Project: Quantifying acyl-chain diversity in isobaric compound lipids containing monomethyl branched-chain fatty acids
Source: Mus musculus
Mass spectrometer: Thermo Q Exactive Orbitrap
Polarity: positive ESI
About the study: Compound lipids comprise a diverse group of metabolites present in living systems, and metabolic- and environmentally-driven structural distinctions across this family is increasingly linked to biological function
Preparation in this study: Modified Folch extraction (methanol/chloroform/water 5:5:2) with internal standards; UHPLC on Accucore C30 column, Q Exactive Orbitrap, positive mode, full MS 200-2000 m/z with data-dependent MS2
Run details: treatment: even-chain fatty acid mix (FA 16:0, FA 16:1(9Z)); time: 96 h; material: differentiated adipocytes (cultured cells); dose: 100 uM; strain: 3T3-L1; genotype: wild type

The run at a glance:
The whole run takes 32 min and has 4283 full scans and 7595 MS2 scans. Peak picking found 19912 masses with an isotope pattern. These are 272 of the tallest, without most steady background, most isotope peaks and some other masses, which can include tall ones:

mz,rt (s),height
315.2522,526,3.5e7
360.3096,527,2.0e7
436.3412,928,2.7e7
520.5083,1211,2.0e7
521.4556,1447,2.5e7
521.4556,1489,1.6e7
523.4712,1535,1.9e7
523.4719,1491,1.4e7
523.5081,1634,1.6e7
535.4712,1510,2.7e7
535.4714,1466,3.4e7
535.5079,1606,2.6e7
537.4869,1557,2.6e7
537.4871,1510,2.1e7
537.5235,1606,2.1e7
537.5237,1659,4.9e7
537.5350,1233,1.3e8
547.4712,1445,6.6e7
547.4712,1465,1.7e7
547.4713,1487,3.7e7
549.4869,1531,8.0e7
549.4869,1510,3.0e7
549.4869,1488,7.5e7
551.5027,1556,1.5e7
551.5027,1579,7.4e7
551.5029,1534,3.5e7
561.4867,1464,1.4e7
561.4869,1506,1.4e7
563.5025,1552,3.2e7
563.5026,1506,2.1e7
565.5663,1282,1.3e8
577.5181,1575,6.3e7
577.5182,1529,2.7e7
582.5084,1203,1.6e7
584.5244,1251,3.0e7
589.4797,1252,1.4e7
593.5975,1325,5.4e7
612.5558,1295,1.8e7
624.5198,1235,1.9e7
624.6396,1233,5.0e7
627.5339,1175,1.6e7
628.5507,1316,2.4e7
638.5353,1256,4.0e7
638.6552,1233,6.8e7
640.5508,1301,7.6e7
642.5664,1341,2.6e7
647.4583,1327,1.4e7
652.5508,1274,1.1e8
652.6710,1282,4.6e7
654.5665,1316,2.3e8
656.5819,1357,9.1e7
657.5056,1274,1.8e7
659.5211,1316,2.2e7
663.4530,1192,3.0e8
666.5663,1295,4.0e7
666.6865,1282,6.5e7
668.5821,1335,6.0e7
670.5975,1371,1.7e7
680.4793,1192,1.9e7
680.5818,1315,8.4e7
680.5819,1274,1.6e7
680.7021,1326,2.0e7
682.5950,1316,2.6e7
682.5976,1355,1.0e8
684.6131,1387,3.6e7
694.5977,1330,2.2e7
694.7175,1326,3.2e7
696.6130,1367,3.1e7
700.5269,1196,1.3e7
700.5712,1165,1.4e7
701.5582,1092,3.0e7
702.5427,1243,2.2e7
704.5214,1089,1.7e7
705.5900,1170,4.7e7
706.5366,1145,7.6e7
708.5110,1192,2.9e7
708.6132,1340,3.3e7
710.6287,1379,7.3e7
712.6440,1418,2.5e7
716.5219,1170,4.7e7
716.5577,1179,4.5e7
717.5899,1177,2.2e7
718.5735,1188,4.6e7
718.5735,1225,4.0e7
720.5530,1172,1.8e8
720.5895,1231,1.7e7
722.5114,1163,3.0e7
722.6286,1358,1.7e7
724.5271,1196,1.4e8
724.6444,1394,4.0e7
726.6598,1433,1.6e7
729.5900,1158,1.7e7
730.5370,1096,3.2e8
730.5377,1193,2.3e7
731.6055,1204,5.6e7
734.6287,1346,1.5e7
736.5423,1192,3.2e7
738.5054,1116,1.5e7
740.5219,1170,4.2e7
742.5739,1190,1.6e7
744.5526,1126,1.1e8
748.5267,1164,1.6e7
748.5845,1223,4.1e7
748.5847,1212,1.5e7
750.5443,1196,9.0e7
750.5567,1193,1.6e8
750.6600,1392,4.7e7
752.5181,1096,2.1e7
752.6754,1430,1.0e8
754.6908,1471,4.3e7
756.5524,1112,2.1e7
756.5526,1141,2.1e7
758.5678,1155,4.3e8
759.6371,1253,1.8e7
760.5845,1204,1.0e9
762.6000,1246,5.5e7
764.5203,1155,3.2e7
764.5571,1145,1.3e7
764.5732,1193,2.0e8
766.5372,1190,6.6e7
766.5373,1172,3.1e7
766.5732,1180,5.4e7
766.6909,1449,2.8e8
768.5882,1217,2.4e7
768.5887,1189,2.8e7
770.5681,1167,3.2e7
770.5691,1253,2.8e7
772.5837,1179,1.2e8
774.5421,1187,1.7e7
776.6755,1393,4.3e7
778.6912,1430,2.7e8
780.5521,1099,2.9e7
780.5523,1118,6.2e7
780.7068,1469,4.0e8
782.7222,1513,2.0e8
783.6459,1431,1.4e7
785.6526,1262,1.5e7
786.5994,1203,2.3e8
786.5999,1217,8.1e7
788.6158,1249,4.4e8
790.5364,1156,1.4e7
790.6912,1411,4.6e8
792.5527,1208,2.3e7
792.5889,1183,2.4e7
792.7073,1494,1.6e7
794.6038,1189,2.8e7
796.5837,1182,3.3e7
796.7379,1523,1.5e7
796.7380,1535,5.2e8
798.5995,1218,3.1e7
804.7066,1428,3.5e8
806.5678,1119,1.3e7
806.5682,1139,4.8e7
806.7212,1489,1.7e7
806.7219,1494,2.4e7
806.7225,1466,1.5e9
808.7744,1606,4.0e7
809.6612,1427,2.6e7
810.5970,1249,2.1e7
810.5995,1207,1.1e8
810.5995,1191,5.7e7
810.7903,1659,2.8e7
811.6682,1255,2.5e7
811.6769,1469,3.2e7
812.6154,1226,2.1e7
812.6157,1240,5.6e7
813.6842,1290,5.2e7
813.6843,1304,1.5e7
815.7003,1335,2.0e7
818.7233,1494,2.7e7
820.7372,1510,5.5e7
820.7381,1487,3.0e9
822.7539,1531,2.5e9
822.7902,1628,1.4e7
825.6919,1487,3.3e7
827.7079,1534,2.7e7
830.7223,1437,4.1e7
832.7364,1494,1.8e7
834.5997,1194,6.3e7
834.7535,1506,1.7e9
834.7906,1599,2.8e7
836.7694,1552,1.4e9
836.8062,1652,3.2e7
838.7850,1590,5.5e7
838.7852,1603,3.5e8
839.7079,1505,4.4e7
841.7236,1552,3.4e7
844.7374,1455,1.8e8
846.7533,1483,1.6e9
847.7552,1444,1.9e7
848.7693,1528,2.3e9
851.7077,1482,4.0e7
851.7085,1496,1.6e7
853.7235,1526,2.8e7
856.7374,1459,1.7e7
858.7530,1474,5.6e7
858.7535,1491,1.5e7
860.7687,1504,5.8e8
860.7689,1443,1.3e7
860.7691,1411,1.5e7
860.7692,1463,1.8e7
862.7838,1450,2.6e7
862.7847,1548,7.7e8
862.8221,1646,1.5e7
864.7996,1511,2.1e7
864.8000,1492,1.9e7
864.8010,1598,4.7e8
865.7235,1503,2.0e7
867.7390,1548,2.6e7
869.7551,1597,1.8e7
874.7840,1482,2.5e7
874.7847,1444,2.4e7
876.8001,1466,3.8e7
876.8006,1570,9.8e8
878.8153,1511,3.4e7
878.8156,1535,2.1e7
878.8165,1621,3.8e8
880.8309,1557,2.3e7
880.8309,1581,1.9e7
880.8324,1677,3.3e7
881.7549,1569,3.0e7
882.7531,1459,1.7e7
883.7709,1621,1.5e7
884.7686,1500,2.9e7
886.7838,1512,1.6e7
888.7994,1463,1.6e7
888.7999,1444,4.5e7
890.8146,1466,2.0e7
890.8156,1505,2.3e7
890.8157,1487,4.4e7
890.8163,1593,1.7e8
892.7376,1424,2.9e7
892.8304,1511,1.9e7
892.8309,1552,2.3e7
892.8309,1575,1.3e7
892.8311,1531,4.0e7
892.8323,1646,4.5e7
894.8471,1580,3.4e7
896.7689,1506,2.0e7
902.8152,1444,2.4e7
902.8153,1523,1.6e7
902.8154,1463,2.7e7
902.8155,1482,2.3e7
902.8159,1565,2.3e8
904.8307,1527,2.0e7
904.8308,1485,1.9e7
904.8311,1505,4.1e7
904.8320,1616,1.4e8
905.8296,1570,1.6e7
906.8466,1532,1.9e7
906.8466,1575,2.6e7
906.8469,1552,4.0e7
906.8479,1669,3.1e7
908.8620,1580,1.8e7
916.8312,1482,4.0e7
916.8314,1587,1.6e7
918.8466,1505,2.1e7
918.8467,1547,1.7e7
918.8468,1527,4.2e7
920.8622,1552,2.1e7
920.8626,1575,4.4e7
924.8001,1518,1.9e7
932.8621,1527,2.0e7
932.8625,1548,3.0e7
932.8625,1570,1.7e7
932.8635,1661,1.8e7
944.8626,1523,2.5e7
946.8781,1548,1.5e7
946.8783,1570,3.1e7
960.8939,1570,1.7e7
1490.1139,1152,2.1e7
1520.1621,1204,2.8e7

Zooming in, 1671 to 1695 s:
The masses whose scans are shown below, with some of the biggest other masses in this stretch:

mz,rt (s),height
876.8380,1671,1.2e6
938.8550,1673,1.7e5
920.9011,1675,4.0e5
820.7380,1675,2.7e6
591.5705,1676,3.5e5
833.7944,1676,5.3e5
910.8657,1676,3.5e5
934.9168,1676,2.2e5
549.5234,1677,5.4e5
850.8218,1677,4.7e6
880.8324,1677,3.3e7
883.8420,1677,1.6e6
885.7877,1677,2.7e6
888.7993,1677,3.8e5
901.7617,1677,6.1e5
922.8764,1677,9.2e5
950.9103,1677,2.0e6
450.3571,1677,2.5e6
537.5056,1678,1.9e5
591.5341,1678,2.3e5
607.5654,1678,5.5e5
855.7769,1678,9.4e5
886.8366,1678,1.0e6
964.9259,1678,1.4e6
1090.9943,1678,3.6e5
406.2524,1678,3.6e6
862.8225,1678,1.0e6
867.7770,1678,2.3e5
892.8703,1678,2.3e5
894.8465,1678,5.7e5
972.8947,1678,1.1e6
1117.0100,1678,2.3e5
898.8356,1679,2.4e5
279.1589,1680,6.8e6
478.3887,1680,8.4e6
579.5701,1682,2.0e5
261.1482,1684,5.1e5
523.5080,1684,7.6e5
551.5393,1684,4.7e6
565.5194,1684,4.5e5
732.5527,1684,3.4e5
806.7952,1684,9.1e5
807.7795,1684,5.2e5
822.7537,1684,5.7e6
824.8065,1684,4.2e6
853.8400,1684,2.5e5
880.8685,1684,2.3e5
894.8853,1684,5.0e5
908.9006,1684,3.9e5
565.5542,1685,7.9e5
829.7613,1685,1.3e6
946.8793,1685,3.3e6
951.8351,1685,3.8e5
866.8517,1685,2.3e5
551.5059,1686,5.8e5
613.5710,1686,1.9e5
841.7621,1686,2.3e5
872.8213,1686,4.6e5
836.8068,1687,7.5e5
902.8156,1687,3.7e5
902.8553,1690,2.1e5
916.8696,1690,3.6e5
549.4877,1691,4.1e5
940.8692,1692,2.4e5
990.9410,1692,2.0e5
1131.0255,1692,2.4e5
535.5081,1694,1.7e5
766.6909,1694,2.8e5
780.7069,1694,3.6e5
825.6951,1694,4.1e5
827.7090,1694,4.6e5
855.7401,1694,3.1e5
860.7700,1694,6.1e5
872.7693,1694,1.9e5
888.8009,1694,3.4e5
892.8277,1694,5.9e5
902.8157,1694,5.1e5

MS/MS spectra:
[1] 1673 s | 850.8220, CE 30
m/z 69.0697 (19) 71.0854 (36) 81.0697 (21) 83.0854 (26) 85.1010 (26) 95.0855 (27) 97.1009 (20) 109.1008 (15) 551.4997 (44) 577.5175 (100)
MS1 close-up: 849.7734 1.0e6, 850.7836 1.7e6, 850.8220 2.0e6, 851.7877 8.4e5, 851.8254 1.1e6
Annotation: Ion formula probably C54H108NO5+.
Peak formulas, by exact mass:
109.1008 = C8H13+
97.1009 = C7H13+
95.0855 = C7H11+
85.1010 = C6H13+
83.0854 = C6H11+
81.0697 = C6H9+
71.0854 = C5H11+
69.0697 = C5H9+

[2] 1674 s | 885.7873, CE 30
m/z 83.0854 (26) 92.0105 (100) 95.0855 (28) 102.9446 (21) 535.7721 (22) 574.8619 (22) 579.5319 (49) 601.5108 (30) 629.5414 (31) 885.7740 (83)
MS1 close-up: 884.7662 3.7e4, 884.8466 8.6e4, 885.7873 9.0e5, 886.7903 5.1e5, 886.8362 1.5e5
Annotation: Ion formula probably C55H106NaO6+.
Peak formulas, by exact mass:
95.0855 = C7H11+
83.0854 = C6H11+

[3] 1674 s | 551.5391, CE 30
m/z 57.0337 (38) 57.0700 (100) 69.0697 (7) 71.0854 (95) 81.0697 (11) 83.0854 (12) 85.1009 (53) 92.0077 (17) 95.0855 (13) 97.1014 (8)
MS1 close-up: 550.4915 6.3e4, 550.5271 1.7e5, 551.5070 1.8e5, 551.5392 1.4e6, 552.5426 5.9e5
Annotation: Best formula C36H70O3 as [M+H]+; not identified further.
Peak formulas, by exact mass:
97.1014 = C7H13+
95.0855 = C7H11+
85.1009 = C6H13+
83.0854 = C6H11+
81.0697 = C6H9+
71.0854 = C5H11+
69.0697 = C5H9+
57.0700 = C4H9+
57.0337 = C3H5O+

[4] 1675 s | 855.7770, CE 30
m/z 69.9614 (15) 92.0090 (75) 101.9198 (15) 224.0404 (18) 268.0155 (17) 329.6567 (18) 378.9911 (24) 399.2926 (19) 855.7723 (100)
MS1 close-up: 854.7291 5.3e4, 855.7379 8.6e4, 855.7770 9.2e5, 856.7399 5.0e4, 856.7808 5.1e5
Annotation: Appears at about the same time as scan 1, and the two masses fit one molecule, C54H104O5, as [M+NH4]+ there and [M+Na]+ here. So this ion is probably C54H104NaO5+.

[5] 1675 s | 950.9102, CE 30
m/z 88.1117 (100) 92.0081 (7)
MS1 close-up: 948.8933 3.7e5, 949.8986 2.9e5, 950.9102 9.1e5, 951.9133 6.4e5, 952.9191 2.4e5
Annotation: Ion formula probably C60H120NO6+.

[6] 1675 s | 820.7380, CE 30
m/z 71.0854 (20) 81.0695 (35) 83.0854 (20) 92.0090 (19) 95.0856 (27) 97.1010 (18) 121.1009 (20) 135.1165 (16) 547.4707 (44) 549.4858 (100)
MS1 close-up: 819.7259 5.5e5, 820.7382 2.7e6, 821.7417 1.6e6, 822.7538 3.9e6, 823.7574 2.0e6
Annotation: [M+NH4]+ of TG 48:2, C51H94O6 (rule-based lipid annotation). Only the total of carbons and double bonds is known.
Peak formulas, by exact mass:
549.4858 = C35H65O4+
547.4707 = C35H63O4+
135.1165 = C10H15+
121.1009 = C9H13+
97.1010 = C7H13+
95.0856 = C7H11+
83.0854 = C6H11+
81.0695 = C6H9+
71.0854 = C5H11+

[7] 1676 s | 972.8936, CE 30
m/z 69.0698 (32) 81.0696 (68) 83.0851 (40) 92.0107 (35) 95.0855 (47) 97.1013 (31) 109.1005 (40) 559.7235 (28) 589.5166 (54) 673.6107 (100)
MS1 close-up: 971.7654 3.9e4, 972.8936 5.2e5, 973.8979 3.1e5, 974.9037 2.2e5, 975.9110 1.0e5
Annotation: Likely formula C62H114O6 ([M+NH4]+, ion C62H118NO6+). Class: Glycerolipids.
Peak formulas, by exact mass:
673.6107 = C44H81O4+
589.5166 = C38H69O4+
109.1005 = C8H13+
97.1013 = C7H13+
95.0855 = C7H11+
83.0851 = C6H11+
81.0696 = C6H9+
69.0698 = C5H9+

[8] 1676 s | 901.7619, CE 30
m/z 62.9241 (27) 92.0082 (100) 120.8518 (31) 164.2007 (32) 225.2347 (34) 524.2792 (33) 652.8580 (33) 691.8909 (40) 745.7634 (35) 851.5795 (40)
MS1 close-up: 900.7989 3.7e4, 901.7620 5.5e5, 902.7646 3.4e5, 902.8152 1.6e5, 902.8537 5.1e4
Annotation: Elutes with scan 2, and the two masses fit one molecule, C55H106O6, as [M+Na]+ there and [M+K]+ here. The ion is then C55H106KO6+.

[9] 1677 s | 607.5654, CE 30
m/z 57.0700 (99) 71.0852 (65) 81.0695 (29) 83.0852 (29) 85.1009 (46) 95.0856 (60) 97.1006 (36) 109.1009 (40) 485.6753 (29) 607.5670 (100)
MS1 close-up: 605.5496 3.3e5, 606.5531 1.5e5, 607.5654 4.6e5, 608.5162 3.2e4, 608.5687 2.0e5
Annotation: Likely formula C39H76O5 ([M+H-H2O]+, ion C39H75O4+). Class: Glycerolipids.
Peak formulas, by exact mass:
607.5670 = precursor
109.1009 = C8H13+
97.1006 = C7H13+
95.0856 = C7H11+
85.1009 = C6H13+
83.0852 = C6H11+
81.0695 = C6H9+
71.0852 = C5H11+
57.0700 = C4H9+

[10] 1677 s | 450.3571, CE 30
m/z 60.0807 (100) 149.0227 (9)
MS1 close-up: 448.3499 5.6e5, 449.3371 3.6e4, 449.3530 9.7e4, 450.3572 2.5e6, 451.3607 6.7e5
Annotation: Composition C27H48NO4+; not identified further.
Peak formulas, by exact mass:
149.0227 = C8H5O3+
60.0807 = C3H10N+

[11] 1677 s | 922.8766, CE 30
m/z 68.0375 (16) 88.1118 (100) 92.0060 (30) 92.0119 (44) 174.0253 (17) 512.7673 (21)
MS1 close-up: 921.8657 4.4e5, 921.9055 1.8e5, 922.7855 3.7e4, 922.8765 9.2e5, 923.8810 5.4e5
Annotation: Ion formula probably C58H116NO6+. A better scan would help confirm this.

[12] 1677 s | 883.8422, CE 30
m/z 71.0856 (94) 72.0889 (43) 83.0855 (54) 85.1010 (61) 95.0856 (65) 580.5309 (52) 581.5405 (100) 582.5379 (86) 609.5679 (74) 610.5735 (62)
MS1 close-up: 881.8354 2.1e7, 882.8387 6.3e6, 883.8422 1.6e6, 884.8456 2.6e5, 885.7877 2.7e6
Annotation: By mass alone: 95.0856 C7H11+, 85.1010 C6H13+, 83.0855 C6H11+, 71.0856 C5H11+.

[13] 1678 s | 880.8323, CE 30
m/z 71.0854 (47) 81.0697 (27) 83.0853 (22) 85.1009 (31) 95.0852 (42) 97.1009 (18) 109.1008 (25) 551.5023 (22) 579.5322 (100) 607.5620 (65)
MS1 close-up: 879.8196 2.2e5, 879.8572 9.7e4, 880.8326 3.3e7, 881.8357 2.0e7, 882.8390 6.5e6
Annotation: Appears at about the same time as scan 2, and the two masses fit one molecule, C55H106O6, as [M+Na]+ there and [M+NH4]+ here. [M+NH4]+ of TG 52:0, C55H106O6 (rule-based lipid annotation). Only the total of carbons and double bonds is known.
Peak formulas, by exact mass:
607.5620 = C39H75O4+
579.5322 = C37H71O4+
551.5023 = C35H67O4+
109.1008 = C8H13+
97.1009 = C7H13+
95.0852 = C7H11+
85.1009 = C6H13+
83.0853 = C6H11+
81.0697 = C6H9+
71.0854 = C5H11+

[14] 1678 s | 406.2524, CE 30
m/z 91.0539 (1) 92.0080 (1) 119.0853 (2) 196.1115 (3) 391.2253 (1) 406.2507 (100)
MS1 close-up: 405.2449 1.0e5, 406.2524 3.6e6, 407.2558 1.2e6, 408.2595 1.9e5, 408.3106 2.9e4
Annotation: [M+H]+ of C30H31N; best candidate, uncertain: diAMS, CC(C)(c1ccccc1)c1ccc(Nc2ccc(C(C)(C)c3ccccc3)cc2)cc1. Class: Benzene and substituted derivatives.
Peak formulas, by exact mass:
406.2507 = precursor
196.1115 = C14H14N+
119.0853 = C9H11+
91.0539 = C7H7+
Ranked candidates for C30H31N [M+H]+:
diAMS, CC(C)(c1ccccc1)c1ccc(Nc2ccc(C(C)(C)c3ccccc3)cc2)cc1 (0.68)
other (0.32)

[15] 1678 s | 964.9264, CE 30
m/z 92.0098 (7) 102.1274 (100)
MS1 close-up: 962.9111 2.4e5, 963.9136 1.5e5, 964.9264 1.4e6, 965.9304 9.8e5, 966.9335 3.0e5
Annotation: Ion formula probably C61H122NO6+. A better scan would help confirm this.

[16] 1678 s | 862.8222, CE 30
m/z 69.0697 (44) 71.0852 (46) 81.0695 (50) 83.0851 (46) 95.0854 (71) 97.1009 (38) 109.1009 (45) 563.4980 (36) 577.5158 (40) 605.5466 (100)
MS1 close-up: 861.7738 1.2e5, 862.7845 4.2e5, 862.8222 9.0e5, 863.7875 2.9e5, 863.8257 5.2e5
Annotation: Ion formula probably C55H108NO5+.
Peak formulas, by exact mass:
605.5466 = C39H73O4+
577.5158 = C37H69O4+
109.1009 = C8H13+
97.1009 = C7H13+
95.0854 = C7H11+
83.0851 = C6H11+
81.0695 = C6H9+
71.0852 = C5H11+
69.0697 = C5H9+

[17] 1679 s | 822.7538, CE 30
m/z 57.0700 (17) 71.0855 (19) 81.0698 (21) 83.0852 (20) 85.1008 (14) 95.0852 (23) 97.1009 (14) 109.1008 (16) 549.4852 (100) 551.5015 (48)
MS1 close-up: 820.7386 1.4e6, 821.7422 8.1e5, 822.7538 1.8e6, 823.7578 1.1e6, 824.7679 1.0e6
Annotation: Level 3: TG 48:1 | C51H96O6 | [M+NH4]+.
Peak formulas, by exact mass:
551.5015 = C35H67O4+
549.4852 = C35H65O4+
109.1008 = C8H13+
97.1009 = C7H13+
95.0852 = C7H11+
85.1008 = C6H13+
83.0852 = C6H11+
81.0698 = C6H9+
71.0855 = C5H11+
57.0700 = C4H9+

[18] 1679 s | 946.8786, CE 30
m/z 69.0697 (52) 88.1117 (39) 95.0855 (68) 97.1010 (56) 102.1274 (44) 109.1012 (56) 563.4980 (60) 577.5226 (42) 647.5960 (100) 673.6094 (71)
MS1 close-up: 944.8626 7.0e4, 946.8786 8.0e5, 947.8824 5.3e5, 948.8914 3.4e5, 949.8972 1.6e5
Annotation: Composition C60H116NO6+; not identified further. Class: Glycerolipids.
Peak formulas, by exact mass:
673.6094 = C44H81O4+
647.5960 = C42H79O4+
109.1012 = C8H13+
97.1010 = C7H13+
95.0855 = C7H11+
69.0697 = C5H9+

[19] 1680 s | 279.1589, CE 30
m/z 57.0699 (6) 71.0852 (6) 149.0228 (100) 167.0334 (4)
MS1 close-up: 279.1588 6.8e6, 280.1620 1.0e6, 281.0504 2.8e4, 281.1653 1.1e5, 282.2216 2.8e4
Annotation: [M+H]+ of C16H22O4; best candidate, uncertain: MEHP, CCCCC(CC)COC(=O)c1ccccc1C(=O)O. Class: Benzene and substituted derivatives.
Peak formulas, by exact mass:
149.0228 = C8H5O3+
71.0852 = C5H11+
57.0699 = C4H9+
Ranked candidates for C16H22O4 [M+H]+:
MEHP, CCCCC(CC)COC(=O)c1ccccc1C(=O)O (0.66)
Octyl hydrogen phthalate, CCCCCCCCOC(=O)c1ccccc1C(=O)O (0.04)
other (0.30)

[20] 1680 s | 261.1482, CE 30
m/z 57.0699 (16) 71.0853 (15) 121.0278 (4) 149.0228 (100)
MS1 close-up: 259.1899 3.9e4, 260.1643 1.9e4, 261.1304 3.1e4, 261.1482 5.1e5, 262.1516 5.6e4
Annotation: Composition C16H21O3+; not identified further. Class: Benzene and substituted derivatives.
Peak formulas, by exact mass:
149.0228 = C8H5O3+
71.0853 = C5H11+
57.0699 = C4H9+

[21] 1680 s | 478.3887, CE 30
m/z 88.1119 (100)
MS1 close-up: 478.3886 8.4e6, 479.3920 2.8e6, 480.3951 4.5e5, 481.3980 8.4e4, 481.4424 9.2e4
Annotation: Ion formula probably C29H52NO4+. A better scan would help confirm this.
Peak formulas, by exact mass:
88.1119 = C5H14N+

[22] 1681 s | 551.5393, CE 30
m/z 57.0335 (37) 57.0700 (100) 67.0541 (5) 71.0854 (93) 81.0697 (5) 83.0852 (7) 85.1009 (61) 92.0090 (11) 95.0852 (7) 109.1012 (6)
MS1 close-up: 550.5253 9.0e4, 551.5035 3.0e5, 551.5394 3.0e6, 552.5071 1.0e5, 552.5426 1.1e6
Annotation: Formula C36H70O3 ([M+H]+), rings plus double bonds: 2. No structure assigned.
Peak formulas, by exact mass:
109.1012 = C8H13+
95.0852 = C7H11+
85.1009 = C6H13+
83.0852 = C6H11+
81.0697 = C6H9+
71.0854 = C5H11+
67.0541 = C5H7+
57.0700 = C4H9+
57.0335 = C3H5O+

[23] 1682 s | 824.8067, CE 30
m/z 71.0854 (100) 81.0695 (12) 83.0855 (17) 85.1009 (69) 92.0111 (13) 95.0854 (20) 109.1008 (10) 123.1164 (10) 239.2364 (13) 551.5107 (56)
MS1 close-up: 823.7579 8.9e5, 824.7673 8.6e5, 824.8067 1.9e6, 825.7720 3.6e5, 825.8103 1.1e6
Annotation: Likely formula C52H102O5 ([M+NH4]+, ion C52H106NO5+). Class: Glycerolipids.
Peak formulas, by exact mass:
239.2364 = C16H31O+
123.1164 = C9H15+
109.1008 = C8H13+
95.0854 = C7H11+
85.1009 = C6H13+
83.0855 = C6H11+
81.0695 = C6H9+
71.0854 = C5H11+

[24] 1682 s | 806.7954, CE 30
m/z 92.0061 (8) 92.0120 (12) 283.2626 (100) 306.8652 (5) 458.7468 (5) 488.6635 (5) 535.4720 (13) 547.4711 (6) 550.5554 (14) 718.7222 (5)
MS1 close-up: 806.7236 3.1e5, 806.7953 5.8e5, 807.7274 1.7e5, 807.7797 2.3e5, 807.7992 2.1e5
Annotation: Composition C52H104NO4+; not identified further. Another ion of the same compound would help confirm this.
Peak formulas, by exact mass:
718.7222 = C51H92N+
550.5554 = C36H72NO2+
283.2626 = C18H35O2+

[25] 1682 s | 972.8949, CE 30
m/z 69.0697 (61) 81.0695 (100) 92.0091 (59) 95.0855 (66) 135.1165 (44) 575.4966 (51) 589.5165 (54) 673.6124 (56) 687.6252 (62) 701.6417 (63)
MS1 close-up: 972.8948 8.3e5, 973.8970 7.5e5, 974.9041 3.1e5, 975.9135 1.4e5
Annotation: [M+NH4]+ of TG 59:3, C62H114O6 (rule-based lipid annotation). Sum composition; the individual chains are not resolved.
Peak formulas, by exact mass:
701.6417 = C46H85O4+
687.6252 = C45H83O4+
673.6124 = C44H81O4+
589.5165 = C38H69O4+
135.1165 = C10H15+
95.0855 = C7H11+
81.0695 = C6H9+
69.0697 = C5H9+

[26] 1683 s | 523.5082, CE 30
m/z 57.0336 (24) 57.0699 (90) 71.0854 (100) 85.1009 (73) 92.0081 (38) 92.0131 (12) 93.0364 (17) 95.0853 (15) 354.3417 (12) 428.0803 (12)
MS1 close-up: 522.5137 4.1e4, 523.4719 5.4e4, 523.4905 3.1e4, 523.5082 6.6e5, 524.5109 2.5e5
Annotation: Ion formula probably C34H67O3+.
Peak formulas, by exact mass:
95.0853 = C7H11+
85.1009 = C6H13+
71.0854 = C5H11+
57.0699 = C4H9+
57.0336 = C3H5O+

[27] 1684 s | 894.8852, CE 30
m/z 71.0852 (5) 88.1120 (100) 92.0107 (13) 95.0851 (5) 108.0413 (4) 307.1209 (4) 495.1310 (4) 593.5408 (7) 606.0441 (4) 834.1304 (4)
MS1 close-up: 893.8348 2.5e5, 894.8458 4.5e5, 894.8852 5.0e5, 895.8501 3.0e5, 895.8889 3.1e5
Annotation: By mass alone: 95.0851 C7H11+, 88.1120 C5H14N+.

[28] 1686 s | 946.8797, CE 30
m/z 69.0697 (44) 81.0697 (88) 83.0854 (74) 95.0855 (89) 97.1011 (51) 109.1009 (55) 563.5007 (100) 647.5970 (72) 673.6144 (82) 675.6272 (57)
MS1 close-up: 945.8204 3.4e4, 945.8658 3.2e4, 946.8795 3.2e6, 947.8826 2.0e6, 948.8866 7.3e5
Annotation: Composition C60H116NO6+; not identified further. Class: Glycerolipids.
Peak formulas, by exact mass:
675.6272 = C44H83O4+
647.5970 = C42H79O4+
563.5007 = C36H67O4+
109.1009 = C8H13+
97.1011 = C7H13+
95.0855 = C7H11+
83.0854 = C6H11+
81.0697 = C6H9+
69.0697 = C5H9+

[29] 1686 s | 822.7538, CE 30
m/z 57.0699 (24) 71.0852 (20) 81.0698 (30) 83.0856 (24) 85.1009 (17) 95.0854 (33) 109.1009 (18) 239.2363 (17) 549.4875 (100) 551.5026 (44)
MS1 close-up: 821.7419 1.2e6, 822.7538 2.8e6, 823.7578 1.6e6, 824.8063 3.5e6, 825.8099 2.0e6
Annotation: Lipid: TG 48:1 (C51H96O6, [M+NH4]+). Sum composition; the individual chains are not resolved.
Peak formulas, by exact mass:
551.5026 = C35H67O4+
549.4875 = C35H65O4+
239.2363 = C16H31O+
109.1009 = C8H13+
95.0854 = C7H11+
85.1009 = C6H13+
83.0856 = C6H11+
81.0698 = C6H9+
71.0852 = C5H11+
57.0699 = C4H9+

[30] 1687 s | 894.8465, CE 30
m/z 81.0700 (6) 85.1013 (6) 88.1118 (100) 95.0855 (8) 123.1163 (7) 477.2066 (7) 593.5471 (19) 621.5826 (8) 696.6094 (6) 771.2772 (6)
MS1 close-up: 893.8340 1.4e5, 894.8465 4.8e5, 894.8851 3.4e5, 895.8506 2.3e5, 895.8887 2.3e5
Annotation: Composition C56H112NO6+; not identified further. Class: Glycerolipids.
Peak formulas, by exact mass:
696.6094 = C42H82NO6+
593.5471 = C38H73O4+
123.1163 = C9H15+
95.0855 = C7H11+
85.1013 = C6H13+
81.0700 = C6H9+

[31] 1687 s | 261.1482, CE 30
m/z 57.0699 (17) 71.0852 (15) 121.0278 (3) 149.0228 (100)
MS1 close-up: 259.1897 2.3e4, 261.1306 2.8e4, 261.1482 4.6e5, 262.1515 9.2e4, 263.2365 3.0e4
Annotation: Composition C16H21O3+; not identified further. Class: Benzene and substituted derivatives.
Peak formulas, by exact mass:
149.0228 = C8H5O3+
71.0852 = C5H11+
57.0699 = C4H9+

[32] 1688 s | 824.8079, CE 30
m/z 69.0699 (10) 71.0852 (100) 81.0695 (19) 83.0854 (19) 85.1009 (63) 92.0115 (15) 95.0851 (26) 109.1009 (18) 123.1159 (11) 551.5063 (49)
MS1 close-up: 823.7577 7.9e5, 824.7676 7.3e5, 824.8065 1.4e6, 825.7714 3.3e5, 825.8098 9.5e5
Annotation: Likely formula C52H102O5 ([M+NH4]+, ion C52H106NO5+). Class: Glycerolipids.
Peak formulas, by exact mass:
123.1159 = C9H15+
109.1009 = C8H13+
95.0851 = C7H11+
85.1009 = C6H13+
83.0854 = C6H11+
81.0695 = C6H9+
71.0852 = C5H11+
69.0699 = C5H9+

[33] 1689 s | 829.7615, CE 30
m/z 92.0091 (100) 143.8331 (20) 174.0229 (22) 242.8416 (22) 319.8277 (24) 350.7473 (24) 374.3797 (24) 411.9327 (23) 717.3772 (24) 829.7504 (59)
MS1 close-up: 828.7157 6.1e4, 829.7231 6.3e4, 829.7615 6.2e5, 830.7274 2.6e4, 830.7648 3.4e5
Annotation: Comes out with scan 23, and together they fit one molecule, C52H102O5, as [M+NH4]+ there and [M+Na]+ here. The ion is then C52H102NaO5+.

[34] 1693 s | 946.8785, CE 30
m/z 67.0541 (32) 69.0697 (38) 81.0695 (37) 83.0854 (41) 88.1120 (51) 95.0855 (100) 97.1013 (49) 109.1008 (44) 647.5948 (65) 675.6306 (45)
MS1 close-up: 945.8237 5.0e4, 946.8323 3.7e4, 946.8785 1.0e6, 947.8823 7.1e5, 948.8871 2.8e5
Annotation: Composition C60H116NO6+; not identified further. Class: Glycerolipids.
Peak formulas, by exact mass:
647.5948 = C42H79O4+
109.1008 = C8H13+
97.1013 = C7H13+
95.0855 = C7H11+
83.0854 = C6H11+
81.0695 = C6H9+
69.0697 = C5H9+
67.0541 = C5H7+

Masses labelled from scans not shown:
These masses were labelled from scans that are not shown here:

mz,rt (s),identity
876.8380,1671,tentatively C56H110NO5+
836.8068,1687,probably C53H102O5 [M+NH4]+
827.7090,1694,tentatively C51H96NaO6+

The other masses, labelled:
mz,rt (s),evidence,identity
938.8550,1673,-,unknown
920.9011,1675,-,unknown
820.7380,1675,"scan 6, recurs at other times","TG 48:2, C51H94O6 [M+NH4]+ (perhaps background, or a peak's tail)"
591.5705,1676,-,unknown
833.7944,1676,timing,probably [M+H]+ of the molecule that gives 850.8218 (tentatively C54H104O5)
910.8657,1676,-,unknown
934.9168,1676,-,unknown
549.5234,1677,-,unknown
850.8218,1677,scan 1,"tentatively C54H108NO5+, which with 833.7944 and 855.7769 fits [M+NH4]+ of C54H104O5"
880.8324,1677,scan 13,"TG 52:0, C55H106O6 [M+NH4]+"
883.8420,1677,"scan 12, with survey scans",probably an isotope peak of 880.8324
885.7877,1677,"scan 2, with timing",probably [M+Na]+ of the molecule that gives 880.8324 (TG 52:0)
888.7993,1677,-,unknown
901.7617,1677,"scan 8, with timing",probably [M+K]+ of the molecule that gives 880.8324 (TG 52:0)
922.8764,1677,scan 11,tentatively C58H116NO6+
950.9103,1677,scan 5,tentatively C60H120NO6+
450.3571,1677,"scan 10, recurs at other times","C27H48NO4+ (perhaps background, or a peak's tail)"
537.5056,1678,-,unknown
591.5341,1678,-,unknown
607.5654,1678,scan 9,probably C39H76O5 [M+H-H2O]+
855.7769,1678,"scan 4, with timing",probably [M+Na]+ of the molecule that gives 850.8218 (tentatively C54H104O5)
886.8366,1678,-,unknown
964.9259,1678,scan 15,tentatively C61H122NO6+
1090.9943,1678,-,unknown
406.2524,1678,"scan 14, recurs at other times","tentatively diAMS, C30H31N [M+H]+, usually a lab contaminant (perhaps background, or a peak's tail)"
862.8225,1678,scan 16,tentatively C55H108NO5+
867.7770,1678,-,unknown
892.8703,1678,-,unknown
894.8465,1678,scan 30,C56H112NO6+
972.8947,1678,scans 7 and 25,"TG 59:3, C62H114O6 [M+NH4]+"
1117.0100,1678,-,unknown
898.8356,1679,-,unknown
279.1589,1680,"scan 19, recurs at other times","tentatively MEHP, C16H22O4 [M+H]+, usually a lab contaminant (perhaps background, or a peak's tail)"
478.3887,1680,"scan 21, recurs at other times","tentatively C29H52NO4+ (perhaps background, or a peak's tail)"
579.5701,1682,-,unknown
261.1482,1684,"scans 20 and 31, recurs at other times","C16H21O3+ (perhaps background, or a peak's tail)"
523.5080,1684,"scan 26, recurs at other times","tentatively C34H67O3+ (perhaps background, or a peak's tail)"
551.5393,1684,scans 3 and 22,probably C36H70O3 [M+H]+
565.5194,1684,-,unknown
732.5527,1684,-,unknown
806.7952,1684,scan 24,probably C52H104NO4+
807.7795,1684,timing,probably [M+H]+ of the molecule that gives 824.8065 (C52H102O5)
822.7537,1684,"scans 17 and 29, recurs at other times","TG 48:1, C51H96O6 [M+NH4]+ (perhaps background, or a peak's tail)"
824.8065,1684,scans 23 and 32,probably C52H102O5 [M+NH4]+
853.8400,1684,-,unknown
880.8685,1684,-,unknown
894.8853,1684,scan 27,unknown
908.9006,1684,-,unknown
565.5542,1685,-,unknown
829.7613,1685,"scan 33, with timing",probably [M+Na]+ of the molecule that gives 824.8065 (C52H102O5)
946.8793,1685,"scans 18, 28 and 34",C60H116NO6+
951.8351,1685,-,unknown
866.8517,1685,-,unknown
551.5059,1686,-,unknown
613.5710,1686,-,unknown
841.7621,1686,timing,probably [M+Na]+ of the molecule that gives 836.8068 (C53H102O5)
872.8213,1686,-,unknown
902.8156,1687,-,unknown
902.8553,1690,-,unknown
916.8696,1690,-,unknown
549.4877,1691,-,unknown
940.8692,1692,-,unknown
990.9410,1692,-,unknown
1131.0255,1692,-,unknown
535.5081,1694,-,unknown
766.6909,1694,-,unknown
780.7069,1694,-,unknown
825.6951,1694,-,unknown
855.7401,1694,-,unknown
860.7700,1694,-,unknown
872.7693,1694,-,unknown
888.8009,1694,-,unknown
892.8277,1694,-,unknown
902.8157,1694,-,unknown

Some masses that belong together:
- At 1677 s, 3 masses probably come from one molecule, TG 52:0 (C55H106O6): 880.8324 [M+NH4]+, 885.7877 [M+Na]+ and 901.7617 [M+K]+.
- At 1677 s, 3 masses probably come from one molecule, C54H104O5: 850.8218 [M+NH4]+, 833.7944 [M+H]+ and 855.7769 [M+Na]+.
- At 1684 s, 3 masses probably come from one molecule, C52H102O5: 824.8065 [M+NH4]+, 807.7795 [M+H]+ and 829.7613 [M+Na]+.
- At 1687 s, 2 masses probably come from one molecule, C53H102O5: 836.8068 [M+NH4]+ and 841.7621 [M+Na]+.